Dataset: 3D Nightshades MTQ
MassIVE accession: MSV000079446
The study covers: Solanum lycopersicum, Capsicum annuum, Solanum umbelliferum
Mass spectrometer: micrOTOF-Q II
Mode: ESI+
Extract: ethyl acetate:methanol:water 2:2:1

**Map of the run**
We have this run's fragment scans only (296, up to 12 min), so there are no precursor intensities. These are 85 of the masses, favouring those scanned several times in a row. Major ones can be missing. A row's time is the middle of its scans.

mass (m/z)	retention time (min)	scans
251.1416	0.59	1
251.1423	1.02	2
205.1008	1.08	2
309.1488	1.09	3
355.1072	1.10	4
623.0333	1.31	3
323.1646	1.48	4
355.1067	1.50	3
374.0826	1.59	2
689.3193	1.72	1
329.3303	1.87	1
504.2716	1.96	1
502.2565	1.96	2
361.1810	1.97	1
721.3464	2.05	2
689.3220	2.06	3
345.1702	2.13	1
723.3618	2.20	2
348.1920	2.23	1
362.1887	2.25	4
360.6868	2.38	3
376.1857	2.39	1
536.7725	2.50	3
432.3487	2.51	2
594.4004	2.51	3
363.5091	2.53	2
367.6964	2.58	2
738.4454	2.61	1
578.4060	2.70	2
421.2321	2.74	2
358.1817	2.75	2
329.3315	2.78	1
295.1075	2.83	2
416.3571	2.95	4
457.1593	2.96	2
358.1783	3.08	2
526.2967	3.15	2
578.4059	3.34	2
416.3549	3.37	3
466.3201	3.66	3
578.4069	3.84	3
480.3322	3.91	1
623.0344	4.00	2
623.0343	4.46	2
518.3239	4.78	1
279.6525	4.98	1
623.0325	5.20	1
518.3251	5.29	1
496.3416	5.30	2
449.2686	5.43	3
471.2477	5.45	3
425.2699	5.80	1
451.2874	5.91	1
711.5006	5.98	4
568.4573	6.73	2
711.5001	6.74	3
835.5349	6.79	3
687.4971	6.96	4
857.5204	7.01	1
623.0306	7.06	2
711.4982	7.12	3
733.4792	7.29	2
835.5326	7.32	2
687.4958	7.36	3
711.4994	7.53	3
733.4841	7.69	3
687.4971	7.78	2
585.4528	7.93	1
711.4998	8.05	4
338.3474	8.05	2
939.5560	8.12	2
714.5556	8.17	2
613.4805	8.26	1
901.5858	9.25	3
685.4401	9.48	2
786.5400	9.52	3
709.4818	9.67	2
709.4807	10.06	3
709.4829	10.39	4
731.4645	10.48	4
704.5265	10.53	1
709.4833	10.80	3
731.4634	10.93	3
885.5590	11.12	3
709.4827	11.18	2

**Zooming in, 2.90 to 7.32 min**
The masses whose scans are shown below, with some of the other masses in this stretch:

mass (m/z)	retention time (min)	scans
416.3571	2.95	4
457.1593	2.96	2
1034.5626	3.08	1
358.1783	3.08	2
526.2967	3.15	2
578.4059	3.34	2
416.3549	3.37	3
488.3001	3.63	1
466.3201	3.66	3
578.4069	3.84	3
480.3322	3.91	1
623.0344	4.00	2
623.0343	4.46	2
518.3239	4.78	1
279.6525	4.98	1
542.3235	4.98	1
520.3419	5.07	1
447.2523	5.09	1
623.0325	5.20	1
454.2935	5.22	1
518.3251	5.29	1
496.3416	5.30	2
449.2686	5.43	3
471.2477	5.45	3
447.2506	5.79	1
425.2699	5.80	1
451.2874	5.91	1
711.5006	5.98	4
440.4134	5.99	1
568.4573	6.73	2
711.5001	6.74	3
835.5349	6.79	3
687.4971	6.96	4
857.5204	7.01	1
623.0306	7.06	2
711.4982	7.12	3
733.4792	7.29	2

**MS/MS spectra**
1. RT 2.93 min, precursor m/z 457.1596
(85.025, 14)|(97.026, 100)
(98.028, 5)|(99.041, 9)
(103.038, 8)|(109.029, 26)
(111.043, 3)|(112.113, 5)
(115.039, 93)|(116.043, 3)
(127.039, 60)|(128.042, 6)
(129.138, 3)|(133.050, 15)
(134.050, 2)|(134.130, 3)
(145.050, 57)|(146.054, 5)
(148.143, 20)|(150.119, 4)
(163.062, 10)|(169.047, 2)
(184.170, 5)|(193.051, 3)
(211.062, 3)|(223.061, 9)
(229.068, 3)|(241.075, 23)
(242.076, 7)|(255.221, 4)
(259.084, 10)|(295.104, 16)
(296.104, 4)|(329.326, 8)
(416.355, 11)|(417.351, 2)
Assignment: Ion formula C17H29O14+; adduct and structure open. Likely class: Organooxygen compounds.
Peaks: m/z 103.038 C4H7O3+ | m/z 109.029 C6H5O2+ | m/z 115.039 C5H7O3+ | m/z 127.039 C6H7O3+ | m/z 133.050 C5H9O4+ | m/z 145.050 C6H9O4+ | m/z 163.062 C6H11O5+ | m/z 223.061 C11H11O5+ | m/z 259.084 C11H15O7+ | m/z 295.104 C11H19O9+

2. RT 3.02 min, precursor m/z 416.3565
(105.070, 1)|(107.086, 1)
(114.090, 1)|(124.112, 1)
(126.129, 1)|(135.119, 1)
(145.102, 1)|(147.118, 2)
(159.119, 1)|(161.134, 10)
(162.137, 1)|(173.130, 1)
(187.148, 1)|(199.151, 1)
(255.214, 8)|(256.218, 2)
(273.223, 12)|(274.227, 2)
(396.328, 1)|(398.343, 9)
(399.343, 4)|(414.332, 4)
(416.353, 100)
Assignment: [M+H]+ of C27H45NO2, probably Tomatidine, CC1CCC2(NC1)OC1CC3C4CCC5CC(O)CCC5(C)C4CCC3(C)C1C2C. Likely class: Steroids and steroid derivatives.
Structure candidates for C27H45NO2 [M+H]+, most likely first: Tomatidine, CC1CCC2(NC1)OC1CC3C4CCC5CC(O)CCC5(C)C4CCC3(C)C1C2C (75%) | not listed (25%)
Peaks: m/z 105.070 C8H9+ | m/z 107.086 C8H11+ | m/z 114.090 C6H12NO+ | m/z 124.112 C8H14N+ | m/z 126.129 C8H16N+ | m/z 145.102 C11H13+ | m/z 147.118 C11H15+ | m/z 159.119 C12H15+ | m/z 161.134 C12H17+ | m/z 187.148 C14H19+ | m/z 255.214 C19H27+ | m/z 273.223 C19H29O+ | m/z 398.343 C27H44NO+ (loss of H2O) | m/z 416.353 C27H46NO2+ (precursor)

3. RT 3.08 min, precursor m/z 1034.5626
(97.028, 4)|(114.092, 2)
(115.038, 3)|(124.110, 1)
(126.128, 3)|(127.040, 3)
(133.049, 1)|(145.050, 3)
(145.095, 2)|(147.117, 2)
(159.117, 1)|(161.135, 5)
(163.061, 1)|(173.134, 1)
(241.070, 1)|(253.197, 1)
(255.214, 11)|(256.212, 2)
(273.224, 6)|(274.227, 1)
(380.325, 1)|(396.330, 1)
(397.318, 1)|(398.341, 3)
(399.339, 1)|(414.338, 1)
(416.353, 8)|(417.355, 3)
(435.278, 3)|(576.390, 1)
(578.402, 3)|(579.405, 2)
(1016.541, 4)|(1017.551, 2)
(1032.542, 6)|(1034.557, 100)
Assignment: Ion formula C50H84NO21+; adduct and structure open. Likely class: Steroids and steroid derivatives.
Peaks: m/z 97.028 C5H5O2+ | m/z 114.092 C6H12NO+ | m/z 115.038 C5H7O3+ | m/z 124.110 C8H14N+ | m/z 126.128 C8H16N+ | m/z 127.040 C6H7O3+ | m/z 133.049 C5H9O4+ | m/z 145.050 C6H9O4+ | m/z 147.117 C11H15+ | m/z 159.117 C12H15+ | m/z 163.061 C6H11O5+ | m/z 173.134 C13H17+ | m/z 241.070 C11H13O6+ | m/z 253.197 C19H25+ | m/z 273.224 C19H29O+ | m/z 396.330 C27H42NO+ | m/z 398.341 C27H44NO+ | m/z 414.338 C27H44NO2+ | m/z 416.353 C27H46NO2+ | m/z 576.390 C33H54NO7+ | m/z 578.402 C33H56NO7+ | m/z 1016.541 C50H82NO20+ (loss of H2O) | m/z 1034.557 C50H84NO21+ (precursor)

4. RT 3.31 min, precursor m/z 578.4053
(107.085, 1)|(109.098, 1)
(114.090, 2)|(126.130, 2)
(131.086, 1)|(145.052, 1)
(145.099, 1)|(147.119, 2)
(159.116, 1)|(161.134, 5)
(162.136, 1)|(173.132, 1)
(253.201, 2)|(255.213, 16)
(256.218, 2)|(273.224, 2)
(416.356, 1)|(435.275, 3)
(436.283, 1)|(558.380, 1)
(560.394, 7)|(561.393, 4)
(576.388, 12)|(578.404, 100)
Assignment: Tentatively CC1CCC2(NC1)OC1CC3C4CCC5CC(OC6OC(CO)C(O)C(O)C6O)CCC5(C)C4CCC3(C)C1C2C or a related isomer (C33H55NO7, [M+H]+). Likely class: Steroids and steroid derivatives.
Peaks: m/z 107.085 C8H11+ | m/z 114.090 C6H12NO+ | m/z 131.086 C10H11+ | m/z 159.116 C12H15+ | m/z 161.134 C12H17+ | m/z 173.132 C13H17+ | m/z 255.213 C19H27+ | m/z 273.224 C19H29O+ | m/z 416.356 C27H46NO2+ | m/z 435.275 C25H39O6+ | m/z 560.394 C33H54NO6+ (loss of H2O) | m/z 578.404 C33H56NO7+ (precursor)

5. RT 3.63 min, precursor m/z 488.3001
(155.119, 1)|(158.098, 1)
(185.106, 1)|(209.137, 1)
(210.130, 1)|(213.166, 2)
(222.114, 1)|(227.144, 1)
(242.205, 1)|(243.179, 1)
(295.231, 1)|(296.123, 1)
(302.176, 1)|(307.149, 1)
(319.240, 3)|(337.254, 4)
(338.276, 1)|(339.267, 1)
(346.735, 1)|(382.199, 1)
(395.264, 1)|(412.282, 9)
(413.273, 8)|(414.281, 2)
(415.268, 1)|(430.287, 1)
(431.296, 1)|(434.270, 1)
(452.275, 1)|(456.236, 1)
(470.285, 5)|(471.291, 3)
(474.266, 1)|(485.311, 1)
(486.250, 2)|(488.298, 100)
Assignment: [M+Na]+ of C26H43NO6, probably glycocholic acid, CC(CCC(=O)NCC(=O)O)C1CCC2C3C(O)CC4CC(O)CCC4(C)C3CC(O)C12C. Likely class: Steroids and steroid derivatives.
Structure candidates for C26H43NO6 [M+Na]+, most likely first: glycocholic acid, CC(CCC(=O)NCC(=O)O)C1CCC2C3C(O)CC4CC(O)CCC4(C)C3CC(O)C12C (80%) | CC(CCC(=O)NCC(=O)O)C1CCC2C3(O)CCC4CC(O)CCC4(C)C3CC(O)C12C (4%) | not listed (16%)
Peaks: m/z 158.098 C11H12N+ | m/z 209.137 C9H21O5+ | m/z 210.130 C15H16N+ | m/z 213.166 C16H21+ | m/z 222.114 C12H16NO3+ | m/z 227.144 C16H19O+ | m/z 307.149 C15H24NaO5+ | m/z 337.254 C24H33O+ | m/z 470.285 C26H41NNaO5+ (loss of H2O) | m/z 488.298 C26H43NNaO6+ (precursor)

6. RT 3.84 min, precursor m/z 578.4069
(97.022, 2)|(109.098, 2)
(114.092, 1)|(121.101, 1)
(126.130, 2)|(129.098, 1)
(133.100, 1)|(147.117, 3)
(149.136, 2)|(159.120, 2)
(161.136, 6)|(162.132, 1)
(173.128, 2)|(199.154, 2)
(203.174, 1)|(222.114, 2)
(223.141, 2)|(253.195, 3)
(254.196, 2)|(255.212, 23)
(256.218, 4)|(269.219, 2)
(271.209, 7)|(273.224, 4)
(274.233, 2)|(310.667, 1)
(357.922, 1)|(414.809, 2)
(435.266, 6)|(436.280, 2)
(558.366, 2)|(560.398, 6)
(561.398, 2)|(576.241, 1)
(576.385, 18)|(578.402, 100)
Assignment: Tentatively CC1CCC2(NC1)OC1CC3C4CCC5CC(OC6OC(CO)C(O)C(O)C6O)CCC5(C)C4CCC3(C)C1C2C or a related isomer (C33H55NO7, [M+H]+). Likely class: Steroids and steroid derivatives.
Structure candidates for C33H55NO7 [M+H]+, most likely first: CC1CCC2(NC1)OC1CC3C4CCC5CC(OC6OC(CO)C(O)C(O)C6O)CCC5(C)C4CCC3(C)C1C2C (45%) | Capsicastrine, CC1CCC(C(C)C2C(O)CC3C4CC=C5CC(OC6OC(CO)C(O)C(O)C6O)CCC5(C)C4CCC32C)NC1 (19%) | not listed (36%)
Peaks: m/z 114.092 C6H12NO+ | m/z 121.101 C9H13+ | m/z 133.100 C10H13+ | m/z 147.117 C11H15+ | m/z 222.114 C12H16NO3+ | m/z 253.195 C19H25+ | m/z 255.212 C19H27+ | m/z 271.209 C19H27O+ | m/z 273.224 C19H29O+ | m/z 560.398 C33H54NO6+ (loss of H2O) | m/z 578.402 C33H56NO7+ (precursor)

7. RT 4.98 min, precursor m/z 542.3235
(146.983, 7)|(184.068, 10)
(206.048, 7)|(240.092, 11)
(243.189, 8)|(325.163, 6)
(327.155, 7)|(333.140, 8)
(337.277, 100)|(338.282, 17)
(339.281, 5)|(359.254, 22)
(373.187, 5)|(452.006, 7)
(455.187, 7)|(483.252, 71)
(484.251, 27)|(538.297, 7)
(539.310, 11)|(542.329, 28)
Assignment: Ion C26H50NNaO7P+, likely [M+Na]+ of C26H50NO7P; structure open. Likely class: Glycerophospholipids.
Peaks: m/z 327.155 C13H28O7P+ | m/z 333.140 C13H27NaO6P+ | m/z 483.252 C23H41NaO7P+ (loss of C3H9N)

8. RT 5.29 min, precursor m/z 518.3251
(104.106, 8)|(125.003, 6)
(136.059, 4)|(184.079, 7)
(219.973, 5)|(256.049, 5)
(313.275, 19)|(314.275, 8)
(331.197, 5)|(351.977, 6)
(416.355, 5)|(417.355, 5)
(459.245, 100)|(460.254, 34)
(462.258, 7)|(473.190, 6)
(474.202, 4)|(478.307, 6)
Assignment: Tentatively the lipid LPC 16:0 (C24H50NO7P, [M+Na]+).
Peaks: m/z 104.106 C5H14NO+ | m/z 136.059 C4H10NO4+ | m/z 313.275 C19H37O3+ | m/z 459.245 C21H41NaO7P+ (loss of C3H9N)

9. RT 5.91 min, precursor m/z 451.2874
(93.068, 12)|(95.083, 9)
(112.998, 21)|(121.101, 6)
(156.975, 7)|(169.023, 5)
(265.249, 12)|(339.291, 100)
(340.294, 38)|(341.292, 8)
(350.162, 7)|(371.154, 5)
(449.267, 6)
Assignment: Ion C22H44O7P+, likely [M+H]+ of C22H43O7P; structure open.
Structure candidates for C22H43O7P [M+H]+, most likely first: CCCCCCCCC=CCCCCCCCC(=O)OCC(O)COP(=O)(O)OC (44%) | CCCCCCCCC=CCCCCCCCC(=O)OC(CO)COP(=O)(O)OC (22%) | not listed (34%)
Peaks: m/z 112.998 CH6O4P+ | m/z 121.101 C9H13+ | m/z 339.291 C21H39O3+

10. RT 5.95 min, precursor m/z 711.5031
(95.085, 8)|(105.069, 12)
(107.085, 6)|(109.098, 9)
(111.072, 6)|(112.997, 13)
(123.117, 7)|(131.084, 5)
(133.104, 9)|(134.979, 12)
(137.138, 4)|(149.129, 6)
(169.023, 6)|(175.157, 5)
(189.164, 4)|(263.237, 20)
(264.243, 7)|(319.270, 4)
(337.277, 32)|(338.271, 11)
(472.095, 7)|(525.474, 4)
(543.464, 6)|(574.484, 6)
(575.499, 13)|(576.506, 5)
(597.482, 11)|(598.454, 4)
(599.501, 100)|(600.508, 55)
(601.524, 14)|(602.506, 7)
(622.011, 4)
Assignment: Tentatively CCCCCC=CCC=CCCCCCCCC(=O)OCC(COP(=O)(O)OC)OC(=O)CCCCCCCC=CCC=CCCCCC or a related isomer (C40H71O8P, [M+H]+). Likely class: Glycerophospholipids. This scan alone may not settle the call.
Peaks: m/z 95.085 C7H11+ | m/z 105.069 C8H9+ | m/z 107.085 C8H11+ | m/z 123.117 C9H15+ | m/z 131.084 C10H11+ | m/z 263.237 C18H31O+ | m/z 337.277 C21H37O3+ | m/z 601.524 C39H69O4+

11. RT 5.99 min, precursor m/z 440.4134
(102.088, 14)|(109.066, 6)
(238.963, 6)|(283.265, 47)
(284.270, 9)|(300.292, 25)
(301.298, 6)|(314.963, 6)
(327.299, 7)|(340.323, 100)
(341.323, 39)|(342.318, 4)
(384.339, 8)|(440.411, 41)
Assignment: Ion C27H54NO3+, likely [M+H]+ of C27H53NO3; structure open.
Structure candidates for C27H53NO3 [M+H]+, most likely first: CCCCCCCCCCCCCCCC(=O)OCCN1C(C)(C)CC(O)CC1(C)C (in silico) (20%) | not listed (80%)
Peaks: m/z 109.066 C7H9O+ | m/z 283.265 C18H35O2+ | m/z 300.292 C18H38NO2+ | m/z 340.323 C21H42NO2+ | m/z 341.323 C25H41+ | m/z 440.411 C27H54NO3+ (precursor)

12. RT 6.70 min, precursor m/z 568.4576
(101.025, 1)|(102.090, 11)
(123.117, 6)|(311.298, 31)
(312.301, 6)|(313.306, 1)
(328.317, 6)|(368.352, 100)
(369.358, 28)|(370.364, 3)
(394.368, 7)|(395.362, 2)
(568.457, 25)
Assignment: Ion C33H62NO6+, likely [M+H]+ of C33H61NO6; structure open.
Structure candidates for C33H61NO6 [M+H]+, most likely first: CCCCCCCCCCCCCCCCCC(=O)OCCN1C(C)(C)CC(OC(=O)CCC(=O)O)CC1(C)C (in silico) (21%) | not listed (79%)
Peaks: m/z 102.090 C5H12NO+ | m/z 123.117 C9H15+ | m/z 311.298 C20H39O2+ | m/z 368.352 C23H46NO2+ | m/z 394.368 C25H48NO2+ | m/z 568.457 C33H62NO6+ (precursor)

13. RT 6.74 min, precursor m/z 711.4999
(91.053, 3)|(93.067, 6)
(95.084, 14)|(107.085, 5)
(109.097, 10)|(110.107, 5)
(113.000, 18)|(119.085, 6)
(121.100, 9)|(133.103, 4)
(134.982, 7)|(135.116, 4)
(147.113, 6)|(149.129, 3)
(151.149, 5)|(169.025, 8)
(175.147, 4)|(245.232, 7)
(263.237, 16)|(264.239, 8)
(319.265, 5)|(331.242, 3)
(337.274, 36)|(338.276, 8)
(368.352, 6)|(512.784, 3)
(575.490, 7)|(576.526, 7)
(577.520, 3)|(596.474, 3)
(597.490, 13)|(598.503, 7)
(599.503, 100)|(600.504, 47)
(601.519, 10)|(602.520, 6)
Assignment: Tentatively CCCCCC=CCC=CCCCCCCCC(=O)OCC(COP(=O)(O)OC)OC(=O)CCCCCCCC=CCC=CCCCCC or a related isomer (C40H71O8P, [M+H]+).
Peaks: m/z 95.084 C7H11+ | m/z 107.085 C8H11+ | m/z 113.000 CH6O4P+ | m/z 119.085 C9H11+ | m/z 121.100 C9H13+ | m/z 133.103 C10H13+ | m/z 135.116 C10H15+ | m/z 151.149 C11H19+ | m/z 169.025 C4H10O5P+ | m/z 263.237 C18H31O+ | m/z 319.265 C21H35O2+ | m/z 337.274 C21H37O3+ | m/z 599.503 C39H67O4+ | m/z 601.519 C39H69O4+

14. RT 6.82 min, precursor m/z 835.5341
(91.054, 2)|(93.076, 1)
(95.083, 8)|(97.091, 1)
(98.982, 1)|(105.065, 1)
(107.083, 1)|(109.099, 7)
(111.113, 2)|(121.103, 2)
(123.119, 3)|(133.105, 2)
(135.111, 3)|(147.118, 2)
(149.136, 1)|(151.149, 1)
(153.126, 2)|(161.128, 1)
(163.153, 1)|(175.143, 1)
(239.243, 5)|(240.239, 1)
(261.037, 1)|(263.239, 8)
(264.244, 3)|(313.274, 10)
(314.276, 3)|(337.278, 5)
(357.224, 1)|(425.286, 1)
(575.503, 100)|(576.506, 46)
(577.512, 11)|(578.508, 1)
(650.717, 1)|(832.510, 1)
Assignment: Tentatively the lipid PI 34:2 (C43H79O13P, [M+H]+).
Peaks: m/z 263.239 C18H31O+ | m/z 313.274 C19H37O3+ | m/z 337.278 C21H37O3+ | m/z 575.503 C37H67O4+

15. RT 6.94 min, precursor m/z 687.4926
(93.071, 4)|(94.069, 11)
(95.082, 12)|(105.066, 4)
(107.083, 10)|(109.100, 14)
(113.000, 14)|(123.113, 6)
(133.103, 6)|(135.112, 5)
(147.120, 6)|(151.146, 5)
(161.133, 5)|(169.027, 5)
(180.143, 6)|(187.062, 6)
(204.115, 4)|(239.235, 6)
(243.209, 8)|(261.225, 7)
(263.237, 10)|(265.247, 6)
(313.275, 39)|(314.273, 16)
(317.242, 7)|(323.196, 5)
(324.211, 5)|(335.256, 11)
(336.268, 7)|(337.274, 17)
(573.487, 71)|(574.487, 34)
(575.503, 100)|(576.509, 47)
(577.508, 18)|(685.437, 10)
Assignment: Tentatively CCCCCC=CCC=CCCCCCCCC(=O)OC(COC(=O)CCCCCCCCCCCCCCC)COP(=O)(O)OC or a related isomer (C38H71O8P, [M+H]+). Likely class: Glycerophospholipids.
Peaks: m/z 109.100 C8H13+ | m/z 113.000 CH6O4P+ | m/z 133.103 C10H13+ | m/z 161.133 C12H17+ | m/z 187.062 C8H11O5+ | m/z 239.235 C16H31O+ | m/z 243.209 C18H27+ | m/z 263.237 C18H31O+ | m/z 313.275 C19H37O3+ | m/z 335.256 C21H35O3+ | m/z 337.274 C21H37O3+ | m/z 573.487 C37H65O4+ | m/z 575.503 C37H67O4+

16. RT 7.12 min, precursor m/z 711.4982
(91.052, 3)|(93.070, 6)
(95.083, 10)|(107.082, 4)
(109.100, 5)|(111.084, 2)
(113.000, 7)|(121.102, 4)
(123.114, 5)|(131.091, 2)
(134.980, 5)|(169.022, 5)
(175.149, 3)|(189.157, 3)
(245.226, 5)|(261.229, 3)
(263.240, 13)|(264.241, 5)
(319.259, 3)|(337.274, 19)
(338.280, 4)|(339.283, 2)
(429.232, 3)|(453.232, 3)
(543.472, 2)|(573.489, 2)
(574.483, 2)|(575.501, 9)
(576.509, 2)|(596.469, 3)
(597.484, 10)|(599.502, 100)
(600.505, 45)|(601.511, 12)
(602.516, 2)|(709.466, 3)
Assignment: Tentatively CCCCCC=CCC=CCCCCCCCC(=O)OCC(COP(=O)(O)OC)OC(=O)CCCCCCCC=CCC=CCCCCC or a related isomer (C40H71O8P, [M+H]+). Likely class: Glycerophospholipids.
Peaks: m/z 93.070 C7H9+ | m/z 109.100 C8H13+ | m/z 113.000 CH6O4P+ | m/z 121.102 C9H13+ | m/z 245.226 C18H29+ | m/z 263.240 C18H31O+ | m/z 337.274 C21H37O3+

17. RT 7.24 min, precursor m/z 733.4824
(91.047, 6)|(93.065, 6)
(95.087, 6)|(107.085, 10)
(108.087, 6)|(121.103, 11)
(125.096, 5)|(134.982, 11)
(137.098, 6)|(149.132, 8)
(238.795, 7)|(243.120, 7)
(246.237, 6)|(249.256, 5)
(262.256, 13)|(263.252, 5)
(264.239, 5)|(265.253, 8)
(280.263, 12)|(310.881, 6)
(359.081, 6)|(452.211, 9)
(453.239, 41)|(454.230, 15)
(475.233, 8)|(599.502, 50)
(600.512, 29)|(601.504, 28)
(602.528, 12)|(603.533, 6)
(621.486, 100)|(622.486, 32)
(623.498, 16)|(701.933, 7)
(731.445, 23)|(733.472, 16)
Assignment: Ion formula C40H71NaO8P+; adduct and structure open. Another ion of the same compound would help confirm this.

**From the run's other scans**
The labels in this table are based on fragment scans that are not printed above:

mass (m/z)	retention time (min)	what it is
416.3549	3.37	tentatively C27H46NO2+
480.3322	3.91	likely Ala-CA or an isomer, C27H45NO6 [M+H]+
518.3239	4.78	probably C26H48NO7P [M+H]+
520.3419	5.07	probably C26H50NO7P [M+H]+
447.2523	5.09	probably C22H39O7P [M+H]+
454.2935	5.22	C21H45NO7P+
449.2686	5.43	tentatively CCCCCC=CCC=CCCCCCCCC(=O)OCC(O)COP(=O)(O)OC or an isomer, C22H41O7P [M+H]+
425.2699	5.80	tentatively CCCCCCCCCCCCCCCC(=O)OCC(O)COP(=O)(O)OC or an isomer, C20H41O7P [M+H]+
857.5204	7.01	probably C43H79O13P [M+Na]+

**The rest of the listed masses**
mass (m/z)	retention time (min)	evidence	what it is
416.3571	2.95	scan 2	likely Tomatidine, C27H45NO2 [M+H]+
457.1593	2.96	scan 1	C17H29O14+
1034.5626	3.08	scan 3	C50H84NO21+
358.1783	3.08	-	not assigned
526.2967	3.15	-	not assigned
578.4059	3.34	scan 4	tentatively CC1CCC2(NC1)OC1CC3C4CCC5CC(OC6OC(CO)C(O)C(O)C6O)CCC5(C)C4CCC3(C)C1C2C or an isomer, C33H55NO7 [M+H]+
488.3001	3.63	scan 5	likely glycocholic acid, C26H43NO6 [M+Na]+
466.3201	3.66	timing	probably [M+H]+ of the molecule that gives 488.3001 (likely glycocholic acid)
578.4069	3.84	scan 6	tentatively CC1CCC2(NC1)OC1CC3C4CCC5CC(OC6OC(CO)C(O)C(O)C6O)CCC5(C)C4CCC3(C)C1C2C or an isomer, C33H55NO7 [M+H]+
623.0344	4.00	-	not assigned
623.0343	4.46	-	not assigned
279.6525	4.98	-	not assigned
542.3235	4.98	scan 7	probably C26H50NO7P [M+Na]+
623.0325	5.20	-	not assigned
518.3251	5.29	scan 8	tentatively LPC 16:0, C24H50NO7P [M+Na]+
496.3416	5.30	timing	probably [M+H]+ of the molecule that gives 518.3251 (tentatively LPC 16:0)
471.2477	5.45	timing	probably [M+Na]+ of the molecule that gives 449.2686 (tentatively CCCCCC=CCC=CCCCCCCCC(=O)OCC(O)COP(=O)(O)OC or an isomer)
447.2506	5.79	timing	probably [M+Na]+ of the molecule that gives 425.2699 (tentatively CCCCCCCCCCCCCCCC(=O)OCC(O)COP(=O)(O)OC or an isomer)
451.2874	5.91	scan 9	probably C22H43O7P [M+H]+
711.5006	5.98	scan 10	tentatively CCCCCC=CCC=CCCCCCCCC(=O)OCC(COP(=O)(O)OC)OC(=O)CCCCCCCC=CCC=CCCCCC or an isomer, C40H71O8P [M+H]+
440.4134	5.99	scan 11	probably C27H53NO3 [M+H]+
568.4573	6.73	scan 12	probably C33H61NO6 [M+H]+
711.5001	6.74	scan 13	tentatively CCCCCC=CCC=CCCCCCCCC(=O)OCC(COP(=O)(O)OC)OC(=O)CCCCCCCC=CCC=CCCCCC or an isomer, C40H71O8P [M+H]+
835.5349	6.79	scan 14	tentatively PI 34:2, C43H79O13P [M+H]+
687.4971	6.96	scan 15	tentatively CCCCCC=CCC=CCCCCCCCC(=O)OC(COC(=O)CCCCCCCCCCCCCCC)COP(=O)(O)OC or an isomer, C38H71O8P [M+H]+
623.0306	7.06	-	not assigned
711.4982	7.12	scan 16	tentatively CCCCCC=CCC=CCCCCCCCC(=O)OCC(COP(=O)(O)OC)OC(=O)CCCCCCCC=CCC=CCCCCC or an isomer, C40H71O8P [M+H]+
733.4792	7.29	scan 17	probably C40H71NaO8P+

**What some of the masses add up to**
- At 3.63 min, 2 masses probably come from one molecule, likely glycocholic acid (C26H43NO6): 488.3001 [M+Na]+ and 466.3201 [M+H]+.
- At 5.29 min, 2 masses probably come from one molecule, tentatively LPC 16:0 (C24H50NO7P): 518.3251 [M+Na]+ and 496.3416 [M+H]+.
- At 5.43 min, 2 masses probably come from one molecule, tentatively CCCCCC=CCC=CCCCCCCCC(=O)OCC(O)COP(=O)(O)OC or an isomer (C22H41O7P): 449.2686 [M+H]+ and 471.2477 [M+Na]+.
- At 5.80 min, 2 masses probably come from one molecule, tentatively CCCCCCCCCCCCCCCC(=O)OCC(O)COP(=O)(O)OC or an isomer (C20H41O7P): 425.2699 [M+H]+ and 447.2506 [M+Na]+.